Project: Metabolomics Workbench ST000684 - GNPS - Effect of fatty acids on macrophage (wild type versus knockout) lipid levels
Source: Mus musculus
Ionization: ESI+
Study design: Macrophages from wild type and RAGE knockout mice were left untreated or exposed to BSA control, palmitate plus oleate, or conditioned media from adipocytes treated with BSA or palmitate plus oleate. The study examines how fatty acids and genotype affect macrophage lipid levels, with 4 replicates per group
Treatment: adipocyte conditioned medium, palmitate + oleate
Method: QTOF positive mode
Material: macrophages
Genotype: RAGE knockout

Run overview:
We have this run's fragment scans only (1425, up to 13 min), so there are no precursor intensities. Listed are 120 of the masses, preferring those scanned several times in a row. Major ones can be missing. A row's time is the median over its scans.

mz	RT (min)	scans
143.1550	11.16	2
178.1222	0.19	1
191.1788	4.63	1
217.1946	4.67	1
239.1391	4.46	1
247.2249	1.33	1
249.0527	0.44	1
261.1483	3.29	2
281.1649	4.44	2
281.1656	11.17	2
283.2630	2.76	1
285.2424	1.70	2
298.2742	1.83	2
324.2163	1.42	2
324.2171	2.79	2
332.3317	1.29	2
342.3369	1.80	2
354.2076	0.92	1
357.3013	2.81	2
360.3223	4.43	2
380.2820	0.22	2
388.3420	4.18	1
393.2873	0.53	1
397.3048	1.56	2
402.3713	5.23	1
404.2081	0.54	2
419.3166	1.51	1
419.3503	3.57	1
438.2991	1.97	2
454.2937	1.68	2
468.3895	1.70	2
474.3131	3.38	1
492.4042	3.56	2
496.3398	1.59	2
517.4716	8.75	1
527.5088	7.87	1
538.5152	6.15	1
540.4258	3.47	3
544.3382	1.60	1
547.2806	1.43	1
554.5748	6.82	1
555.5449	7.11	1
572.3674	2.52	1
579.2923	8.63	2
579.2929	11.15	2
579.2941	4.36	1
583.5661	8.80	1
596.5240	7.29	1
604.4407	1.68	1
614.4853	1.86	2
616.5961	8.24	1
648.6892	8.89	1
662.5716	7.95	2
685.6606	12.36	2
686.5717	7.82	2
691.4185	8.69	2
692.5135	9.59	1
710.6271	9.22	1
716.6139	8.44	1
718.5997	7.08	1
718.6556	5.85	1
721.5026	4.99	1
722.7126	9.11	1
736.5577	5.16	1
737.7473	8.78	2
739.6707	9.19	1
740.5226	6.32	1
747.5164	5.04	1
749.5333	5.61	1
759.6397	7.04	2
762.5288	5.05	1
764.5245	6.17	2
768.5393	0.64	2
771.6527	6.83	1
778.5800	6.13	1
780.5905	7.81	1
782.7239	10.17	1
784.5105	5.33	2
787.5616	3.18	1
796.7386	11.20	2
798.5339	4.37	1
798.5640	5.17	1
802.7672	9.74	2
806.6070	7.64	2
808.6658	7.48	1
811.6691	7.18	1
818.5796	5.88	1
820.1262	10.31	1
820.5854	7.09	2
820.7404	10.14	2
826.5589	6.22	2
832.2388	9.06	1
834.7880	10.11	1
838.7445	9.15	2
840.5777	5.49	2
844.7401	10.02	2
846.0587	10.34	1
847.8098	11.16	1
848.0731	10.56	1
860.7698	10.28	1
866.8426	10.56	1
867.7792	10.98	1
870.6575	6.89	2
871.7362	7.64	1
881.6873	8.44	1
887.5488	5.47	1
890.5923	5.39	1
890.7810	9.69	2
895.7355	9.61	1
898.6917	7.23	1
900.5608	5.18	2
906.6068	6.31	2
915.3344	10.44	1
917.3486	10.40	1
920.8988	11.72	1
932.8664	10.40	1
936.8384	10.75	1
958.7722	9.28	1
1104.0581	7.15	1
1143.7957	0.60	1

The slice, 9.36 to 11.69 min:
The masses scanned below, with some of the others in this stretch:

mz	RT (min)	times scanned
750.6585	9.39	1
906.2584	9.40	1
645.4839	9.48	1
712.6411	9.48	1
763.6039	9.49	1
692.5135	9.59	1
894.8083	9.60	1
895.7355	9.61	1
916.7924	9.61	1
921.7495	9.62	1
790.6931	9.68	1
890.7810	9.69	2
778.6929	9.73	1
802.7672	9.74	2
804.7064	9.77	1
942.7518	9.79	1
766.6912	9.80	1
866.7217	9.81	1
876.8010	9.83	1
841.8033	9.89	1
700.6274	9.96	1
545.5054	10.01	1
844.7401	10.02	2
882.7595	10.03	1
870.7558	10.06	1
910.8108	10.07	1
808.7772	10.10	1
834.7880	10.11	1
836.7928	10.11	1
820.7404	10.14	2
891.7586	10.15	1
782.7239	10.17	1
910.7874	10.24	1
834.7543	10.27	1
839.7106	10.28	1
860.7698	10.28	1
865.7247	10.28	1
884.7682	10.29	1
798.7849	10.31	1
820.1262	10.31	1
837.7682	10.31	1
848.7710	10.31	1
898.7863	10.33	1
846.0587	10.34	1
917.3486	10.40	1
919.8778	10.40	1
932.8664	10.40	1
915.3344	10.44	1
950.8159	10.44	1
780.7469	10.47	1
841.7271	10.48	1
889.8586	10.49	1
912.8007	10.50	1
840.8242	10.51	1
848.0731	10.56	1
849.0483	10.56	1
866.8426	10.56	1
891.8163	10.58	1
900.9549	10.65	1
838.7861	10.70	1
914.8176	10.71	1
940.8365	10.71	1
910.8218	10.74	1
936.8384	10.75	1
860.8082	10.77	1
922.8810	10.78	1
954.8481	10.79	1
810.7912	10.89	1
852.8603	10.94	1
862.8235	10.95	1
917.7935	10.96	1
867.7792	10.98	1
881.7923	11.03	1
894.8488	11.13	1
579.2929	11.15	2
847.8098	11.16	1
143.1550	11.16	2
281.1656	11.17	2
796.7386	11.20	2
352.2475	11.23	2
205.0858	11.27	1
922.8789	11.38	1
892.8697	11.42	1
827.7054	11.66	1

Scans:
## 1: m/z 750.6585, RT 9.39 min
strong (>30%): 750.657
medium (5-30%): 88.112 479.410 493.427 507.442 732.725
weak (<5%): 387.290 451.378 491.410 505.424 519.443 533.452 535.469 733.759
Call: Composition C46H88NO6+; not identified further. (p = 1.00). Class: Glycerolipids.
Peak assignments: 387.290 C25H39O3+ | 451.378 C28H51O4+ | 479.410 C30H55O4+ | 491.410 C31H55O4+ | 493.427 C31H57O4+ | 505.424 C32H57O4+ | 507.442 C32H59O4+ | 519.443 C33H59O4+ | 535.469 C34H63O4+ | 750.657 precursor

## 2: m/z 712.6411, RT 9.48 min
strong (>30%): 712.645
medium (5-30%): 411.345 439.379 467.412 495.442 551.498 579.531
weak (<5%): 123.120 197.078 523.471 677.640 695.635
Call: Ion C43H86NO6+, likely [M+NH4]+ of C43H82O6; structure open. (p = 0.81). Class: Glycerolipids. This scan alone may not settle the call.
Peak assignments: 411.345 C25H47O4+ | 439.379 C27H51O4+ | 495.442 C31H59O4+ | 523.471 C33H63O4+ | 712.645 precursor

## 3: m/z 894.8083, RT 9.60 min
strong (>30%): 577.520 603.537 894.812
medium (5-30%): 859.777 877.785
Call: Tentative composition C55H108NO7+.
Peak assignments: 577.520 C37H69O4+ | 859.777 C55H103O6+ | 877.785 C55H105O7+ | 894.812 precursor

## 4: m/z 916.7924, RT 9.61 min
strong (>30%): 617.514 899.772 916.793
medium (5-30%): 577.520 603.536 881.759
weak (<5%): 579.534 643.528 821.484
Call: Ion C57H106NO7+, likely [M+NH4]+ of C57H102O7; structure open. (p = 0.94). Class: Glycerolipids.
Peak assignments: 577.520 C37H69O4+ | 579.534 C37H71O4+ | 603.536 C39H71O4+ | 617.514 C39H69O5+ | 643.528 C41H71O5+ | 881.759 C57H101O6+ | 899.772 C57H103O7+ | 916.793 precursor

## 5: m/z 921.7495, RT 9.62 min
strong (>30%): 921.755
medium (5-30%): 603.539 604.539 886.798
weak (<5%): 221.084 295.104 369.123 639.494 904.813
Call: Elutes with scan 4, and the two masses fit one molecule, C57H102O7, as [M+NH4]+ there and [M+Na]+ here. The ion is then C57H102NaO7+.

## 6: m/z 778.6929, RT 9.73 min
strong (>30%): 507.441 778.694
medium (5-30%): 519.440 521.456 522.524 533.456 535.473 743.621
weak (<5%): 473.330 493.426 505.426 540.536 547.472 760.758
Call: Composition C48H92NO6+; not identified further. (p = 1.00).
Peak assignments: 493.426 C31H57O4+ | 505.426 C32H57O4+ | 507.441 C32H59O4+ | 519.440 C33H59O4+ | 521.456 C33H61O4+ | 522.524 C34H68NO2+ | 533.456 C34H61O4+ | 535.473 C34H63O4+ | 540.536 C34H70NO3+ | 547.472 C35H63O4+ | 778.694 precursor

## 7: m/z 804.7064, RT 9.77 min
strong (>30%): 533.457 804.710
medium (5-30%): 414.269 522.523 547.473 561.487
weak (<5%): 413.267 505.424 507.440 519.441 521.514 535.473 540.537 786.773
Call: Composition C50H94NO6+; not identified further. (p = 1.00). Class: Glycerolipids.
Peak assignments: 413.267 C26H37O4+ | 505.424 C32H57O4+ | 507.440 C32H59O4+ | 519.441 C33H59O4+ | 522.523 C34H68NO2+ | 533.457 C34H61O4+ | 535.473 C34H63O4+ | 540.537 C34H70NO3+ | 547.473 C35H63O4+ | 561.487 C36H65O4+ | 804.710 precursor

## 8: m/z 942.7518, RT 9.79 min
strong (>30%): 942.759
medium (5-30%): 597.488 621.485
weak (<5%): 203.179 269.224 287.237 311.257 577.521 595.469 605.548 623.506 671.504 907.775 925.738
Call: Level 3: TG 58:11 | C61H96O6 | [M+NH4]+. Sum composition; the individual chains are not resolved.
Peak assignments: 203.179 C15H23+ | 287.237 C20H31O+ | 311.257 C19H35O3+ | 577.521 C37H69O4+ | 595.469 C39H63O4+ | 597.488 C39H65O4+ | 605.548 C39H73O4+ | 621.485 C41H65O4+ | 671.504 C45H67O4+ | 942.759 precursor

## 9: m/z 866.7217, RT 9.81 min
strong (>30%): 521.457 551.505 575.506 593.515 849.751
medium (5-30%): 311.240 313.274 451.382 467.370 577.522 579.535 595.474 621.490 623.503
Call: Composition C55H96NO6+; not identified further. (p = 0.92). Class: Glycerolipids.
Peak assignments: 313.274 C19H37O3+ | 467.370 C35H47+ | 521.457 C33H61O4+ | 551.505 C35H67O4+ | 579.535 C37H71O4+ | 593.515 C37H69O5+ | 595.474 C39H63O4+ | 621.490 C41H65O4+ | 623.503 C41H67O4+

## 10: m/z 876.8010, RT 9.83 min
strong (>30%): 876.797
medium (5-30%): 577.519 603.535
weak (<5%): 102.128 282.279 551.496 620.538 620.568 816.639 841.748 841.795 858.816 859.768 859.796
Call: Composition C55H106NO6+; not identified further. (p = 1.00). Class: Glycerolipids.
Peak assignments: 282.279 C18H36NO+ | 577.519 C37H69O4+ | 603.535 C39H71O4+ | 876.797 precursor

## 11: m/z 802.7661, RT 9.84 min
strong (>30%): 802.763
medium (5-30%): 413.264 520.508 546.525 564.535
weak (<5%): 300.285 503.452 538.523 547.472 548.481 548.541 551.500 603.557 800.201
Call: Tentative composition C52H100NO4+. (p = 0.64).
Peak assignments: 520.508 C34H66NO2+ | 546.525 C36H68NO2+ | 547.472 C35H63O4+ | 548.541 C36H70NO2+ | 564.535 C36H70NO3+ | 802.763 precursor

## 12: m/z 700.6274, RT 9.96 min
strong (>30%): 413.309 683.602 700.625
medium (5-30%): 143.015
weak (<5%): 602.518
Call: [M+NH4]+ of C42H82O4S; a weak lead is octadecyl 3-(3-octadecoxy-3-oxopropyl)sulfanylpropanoate, CCCCCCCCCCCCCCCCCCOC(=O)CCSCCC(=O)OCCCCCCCCCCCCCCCCCC or something close to it. (p = 0.52).
Peak assignments: 143.015 C6H7O2S+ | 602.518 C35H72NO4S+ | 683.602 C42H83O4S+ | 700.625 precursor

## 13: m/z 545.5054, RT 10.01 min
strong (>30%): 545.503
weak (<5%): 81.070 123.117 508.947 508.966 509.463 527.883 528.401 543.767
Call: Low-mass fragments fit 123.117 C9H15+, 81.070 C6H9+. Formula: undetermined. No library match.

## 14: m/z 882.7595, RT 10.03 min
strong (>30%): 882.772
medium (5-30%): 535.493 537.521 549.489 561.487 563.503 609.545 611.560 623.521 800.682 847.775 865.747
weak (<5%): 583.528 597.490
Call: Level 3: TG 53:6 | C56H96O6 | [M+NH4]+.
Peak assignments: 549.489 C35H65O4+ | 561.487 C36H65O4+ | 563.503 C36H67O4+ | 583.528 C36H71O5+ | 597.490 C39H65O4+ | 609.545 C38H73O5+ | 611.560 C38H75O5+

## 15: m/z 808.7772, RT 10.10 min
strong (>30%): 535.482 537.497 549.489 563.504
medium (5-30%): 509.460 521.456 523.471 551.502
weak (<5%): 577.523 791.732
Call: Tentative composition C51H102NO5+. Much of the strong signal is not assigned to this ion.

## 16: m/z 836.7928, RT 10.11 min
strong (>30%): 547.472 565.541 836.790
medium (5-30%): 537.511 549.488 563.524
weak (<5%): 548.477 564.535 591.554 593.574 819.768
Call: Tentative composition C53H104NO5+. The selected precursor is its M+2 isotope peak. (p = 0.57)

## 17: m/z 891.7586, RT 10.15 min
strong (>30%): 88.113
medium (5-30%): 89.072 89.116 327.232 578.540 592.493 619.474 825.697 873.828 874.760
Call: Low-mass fragments fit 89.072 C3H9N2O+, 88.113 C5H14N+. Formula: undetermined. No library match.

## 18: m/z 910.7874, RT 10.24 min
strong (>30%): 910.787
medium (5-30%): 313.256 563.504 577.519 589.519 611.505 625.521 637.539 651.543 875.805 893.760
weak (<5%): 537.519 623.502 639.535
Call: Composition C58H104NO6+; not identified further. (p = 0.99). Class: Glycerolipids.
Peak assignments: 563.504 C36H67O4+ | 577.519 C37H69O4+ | 589.519 C38H69O4+ | 611.505 C40H67O4+ | 623.502 C41H67O4+ | 625.521 C41H69O4+ | 637.539 C39H73O6+ | 639.535 C42H71O4+ | 651.543 C39H73NO6+• | 893.760 C58H101O6+ | 910.787 precursor

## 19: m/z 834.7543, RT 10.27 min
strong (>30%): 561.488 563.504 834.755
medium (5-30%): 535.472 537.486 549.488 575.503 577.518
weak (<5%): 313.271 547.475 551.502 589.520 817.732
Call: [M+NH4]+ of TG 49:2, C52H96O6 (rule-based lipid annotation).
Peak assignments: 535.472 C34H63O4+ | 537.486 C34H65O4+ | 547.475 C35H63O4+ | 549.488 C35H65O4+ | 551.502 C35H67O4+ | 561.488 C36H65O4+ | 563.504 C36H67O4+ | 575.503 C37H67O4+ | 577.518 C37H69O4+ | 589.520 C38H69O4+ | 817.732 C52H97O6+ | 834.755 precursor

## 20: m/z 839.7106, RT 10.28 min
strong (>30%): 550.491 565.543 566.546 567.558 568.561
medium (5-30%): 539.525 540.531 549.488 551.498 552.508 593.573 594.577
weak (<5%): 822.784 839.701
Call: Comes out with scan 19, and the two masses fit one molecule, C52H96O6, as [M+NH4]+ there and [M+Na]+ here. The ion is then C52H96NaO6+.

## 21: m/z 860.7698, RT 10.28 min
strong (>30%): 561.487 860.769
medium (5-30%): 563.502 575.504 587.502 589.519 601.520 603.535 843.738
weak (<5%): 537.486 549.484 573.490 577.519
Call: [M+NH4]+ of TG 51:3, C54H98O6 (rule-based lipid annotation).
Peak assignments: 537.486 C34H65O4+ | 561.487 C36H65O4+ | 563.502 C36H67O4+ | 573.490 C37H65O4+ | 575.504 C37H67O4+ | 577.519 C37H69O4+ | 587.502 C38H67O4+ | 589.519 C38H69O4+ | 601.520 C39H69O4+ | 603.535 C39H71O4+ | 860.769 precursor

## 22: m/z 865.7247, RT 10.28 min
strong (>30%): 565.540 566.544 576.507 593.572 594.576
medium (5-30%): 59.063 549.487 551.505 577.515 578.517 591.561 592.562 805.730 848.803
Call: Elutes with scan 21, and together they fit one molecule, C54H98O6, as [M+NH4]+ there and [M+Na]+ here. So this ion is probably C54H98NaO6+.
Peak assignments: 551.505 C35H67O4+ | 566.544 C40H70O+• | 577.515 C35H70NaO4+ | 594.576 C42H74O+• | 805.730 C51H97O6+

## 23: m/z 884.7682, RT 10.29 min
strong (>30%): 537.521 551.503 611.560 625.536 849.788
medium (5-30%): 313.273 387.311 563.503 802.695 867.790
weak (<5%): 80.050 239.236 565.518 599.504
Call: Tentative composition C56H102NO6+.
Peak assignments: 313.273 C19H37O3+ | 387.311 C22H43O5+ | 551.503 C35H67O4+ | 563.503 C36H67O4+ | 565.518 C36H69O4+ | 599.504 C39H67O4+ | 611.560 C38H75O5+ | 802.695 C50H92NO6+

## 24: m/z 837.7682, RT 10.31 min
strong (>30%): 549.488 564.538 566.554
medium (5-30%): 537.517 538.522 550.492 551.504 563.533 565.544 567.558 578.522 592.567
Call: Tentative composition C51H101N2O6+. This ion alone may not settle the call.

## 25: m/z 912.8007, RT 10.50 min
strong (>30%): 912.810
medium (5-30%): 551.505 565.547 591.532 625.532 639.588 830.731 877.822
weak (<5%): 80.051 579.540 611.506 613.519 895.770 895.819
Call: Level 3: TG 55:5 | C58H102O6 | [M+NH4]+.
Peak assignments: 551.505 C35H67O4+ | 579.540 C40H69NO+• | 591.532 C38H71O4+ | 611.506 C40H67O4+ | 613.519 C40H69O4+ | 912.810 precursor

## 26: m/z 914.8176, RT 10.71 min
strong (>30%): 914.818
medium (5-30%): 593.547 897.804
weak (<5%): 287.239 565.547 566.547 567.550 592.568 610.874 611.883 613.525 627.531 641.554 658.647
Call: Tentative composition C58H108NO6+. This scan alone may not settle the call.

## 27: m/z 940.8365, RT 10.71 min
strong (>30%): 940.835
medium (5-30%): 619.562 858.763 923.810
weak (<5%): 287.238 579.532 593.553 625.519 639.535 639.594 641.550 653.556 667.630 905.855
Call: Composition C60H110NO6+; not identified further.

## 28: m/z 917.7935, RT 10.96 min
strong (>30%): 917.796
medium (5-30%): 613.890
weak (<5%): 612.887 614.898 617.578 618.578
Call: Composition C59H106NaO5+; not identified further. This ion alone may not settle the call.

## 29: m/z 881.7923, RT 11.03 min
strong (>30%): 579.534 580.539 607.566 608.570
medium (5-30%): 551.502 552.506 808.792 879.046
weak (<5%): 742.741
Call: Tentative composition C56H106NaO5+. This ion alone may not settle the call.

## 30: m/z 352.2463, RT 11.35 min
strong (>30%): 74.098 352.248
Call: Tentative composition C20H34NO4+. This scan alone may not settle the call.

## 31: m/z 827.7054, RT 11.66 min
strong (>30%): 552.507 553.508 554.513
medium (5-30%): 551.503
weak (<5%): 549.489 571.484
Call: Composition C51H96NaO6+; not identified further. This ion alone may not settle the call.

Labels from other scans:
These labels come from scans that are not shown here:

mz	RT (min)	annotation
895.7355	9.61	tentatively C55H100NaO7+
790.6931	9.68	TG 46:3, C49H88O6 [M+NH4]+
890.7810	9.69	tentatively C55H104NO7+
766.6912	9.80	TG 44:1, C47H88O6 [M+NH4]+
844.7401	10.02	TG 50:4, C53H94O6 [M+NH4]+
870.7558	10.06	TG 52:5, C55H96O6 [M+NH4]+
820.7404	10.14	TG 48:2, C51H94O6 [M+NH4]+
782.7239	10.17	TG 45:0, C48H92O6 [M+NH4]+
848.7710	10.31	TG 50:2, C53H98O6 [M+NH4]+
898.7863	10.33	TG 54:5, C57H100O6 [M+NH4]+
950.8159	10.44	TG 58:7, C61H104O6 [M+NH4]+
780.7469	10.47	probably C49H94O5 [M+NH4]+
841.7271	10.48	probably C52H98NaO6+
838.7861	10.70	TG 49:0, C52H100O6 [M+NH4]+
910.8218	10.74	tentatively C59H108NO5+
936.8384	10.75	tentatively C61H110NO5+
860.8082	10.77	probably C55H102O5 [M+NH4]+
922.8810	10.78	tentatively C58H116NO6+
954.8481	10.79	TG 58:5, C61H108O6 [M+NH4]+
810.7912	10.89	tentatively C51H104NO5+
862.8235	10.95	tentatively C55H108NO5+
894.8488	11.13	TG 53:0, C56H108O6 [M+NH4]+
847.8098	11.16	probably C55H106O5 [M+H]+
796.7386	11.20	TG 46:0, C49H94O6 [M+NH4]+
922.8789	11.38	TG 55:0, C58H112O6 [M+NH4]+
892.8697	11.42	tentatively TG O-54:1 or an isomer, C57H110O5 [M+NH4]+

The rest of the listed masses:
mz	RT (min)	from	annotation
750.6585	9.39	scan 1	C46H88NO6+
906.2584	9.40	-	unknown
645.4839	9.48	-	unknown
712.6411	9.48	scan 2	probably C43H82O6 [M+NH4]+
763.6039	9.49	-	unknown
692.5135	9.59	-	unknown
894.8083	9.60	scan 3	tentatively C55H108NO7+
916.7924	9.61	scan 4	probably C57H102O7 [M+NH4]+
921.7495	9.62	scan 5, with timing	probably [M+Na]+ of the molecule that gives 916.7924 (C57H102O7)
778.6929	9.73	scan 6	C48H92NO6+
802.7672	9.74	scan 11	tentatively C52H100NO4+
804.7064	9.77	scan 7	C50H94NO6+
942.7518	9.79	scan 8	TG 58:11, C61H96O6 [M+NH4]+
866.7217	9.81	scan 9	C55H96NO6+
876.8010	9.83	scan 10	C55H106NO6+
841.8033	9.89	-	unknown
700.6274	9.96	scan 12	tentatively octadecyl 3-(3-octadecoxy-3-oxopropyl)sulfanylpropanoate or an isomer, C42H82O4S [M+NH4]+, usually a lab contaminant
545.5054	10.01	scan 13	unknown
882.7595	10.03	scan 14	TG 53:6, C56H96O6 [M+NH4]+
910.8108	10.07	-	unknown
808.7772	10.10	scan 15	tentatively C51H102NO5+ (the spectrum may be mixed)
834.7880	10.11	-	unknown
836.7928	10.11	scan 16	perhaps an isotope peak of C53H104NO5+
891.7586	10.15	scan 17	unknown
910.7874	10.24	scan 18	C58H104NO6+
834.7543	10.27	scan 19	TG 49:2, C52H96O6 [M+NH4]+
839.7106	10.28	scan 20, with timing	probably [M+Na]+ of the molecule that gives 834.7543 (TG 49:2)
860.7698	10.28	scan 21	TG 51:3, C54H98O6 [M+NH4]+
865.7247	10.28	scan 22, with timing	probably [M+Na]+ of the molecule that gives 860.7698 (TG 51:3)
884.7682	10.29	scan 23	tentatively C56H102NO6+
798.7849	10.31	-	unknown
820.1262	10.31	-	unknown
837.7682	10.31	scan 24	tentatively C51H101N2O6+
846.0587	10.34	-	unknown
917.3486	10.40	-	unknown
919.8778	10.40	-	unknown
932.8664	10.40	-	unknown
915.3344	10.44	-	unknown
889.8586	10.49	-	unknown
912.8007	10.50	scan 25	TG 55:5, C58H102O6 [M+NH4]+
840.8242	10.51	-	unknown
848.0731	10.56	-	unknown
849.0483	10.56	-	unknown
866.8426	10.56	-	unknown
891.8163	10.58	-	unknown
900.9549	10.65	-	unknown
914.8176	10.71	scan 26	tentatively C58H108NO6+
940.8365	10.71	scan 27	probably C60H110NO6+
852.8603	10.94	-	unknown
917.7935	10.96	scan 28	probably C59H106NaO5+
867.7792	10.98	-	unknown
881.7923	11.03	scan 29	tentatively C56H106NaO5+
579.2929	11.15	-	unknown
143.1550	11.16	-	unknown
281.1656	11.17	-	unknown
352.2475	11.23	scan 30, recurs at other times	tentatively C20H34NO4+ (perhaps background, or a peak's tail)
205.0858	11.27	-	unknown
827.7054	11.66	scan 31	probably C51H96NaO6+

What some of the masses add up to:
- At 9.61 min, 2 masses probably come from one molecule, C57H102O7: 916.7924 [M+NH4]+ and 921.7495 [M+Na]+.
- At 10.27 min, 2 masses probably come from one molecule, TG 49:2 (C52H96O6): 834.7543 [M+NH4]+ and 839.7106 [M+Na]+.
- At 10.28 min, 2 masses probably come from one molecule, TG 51:3 (C54H98O6): 860.7698 [M+NH4]+ and 865.7247 [M+Na]+.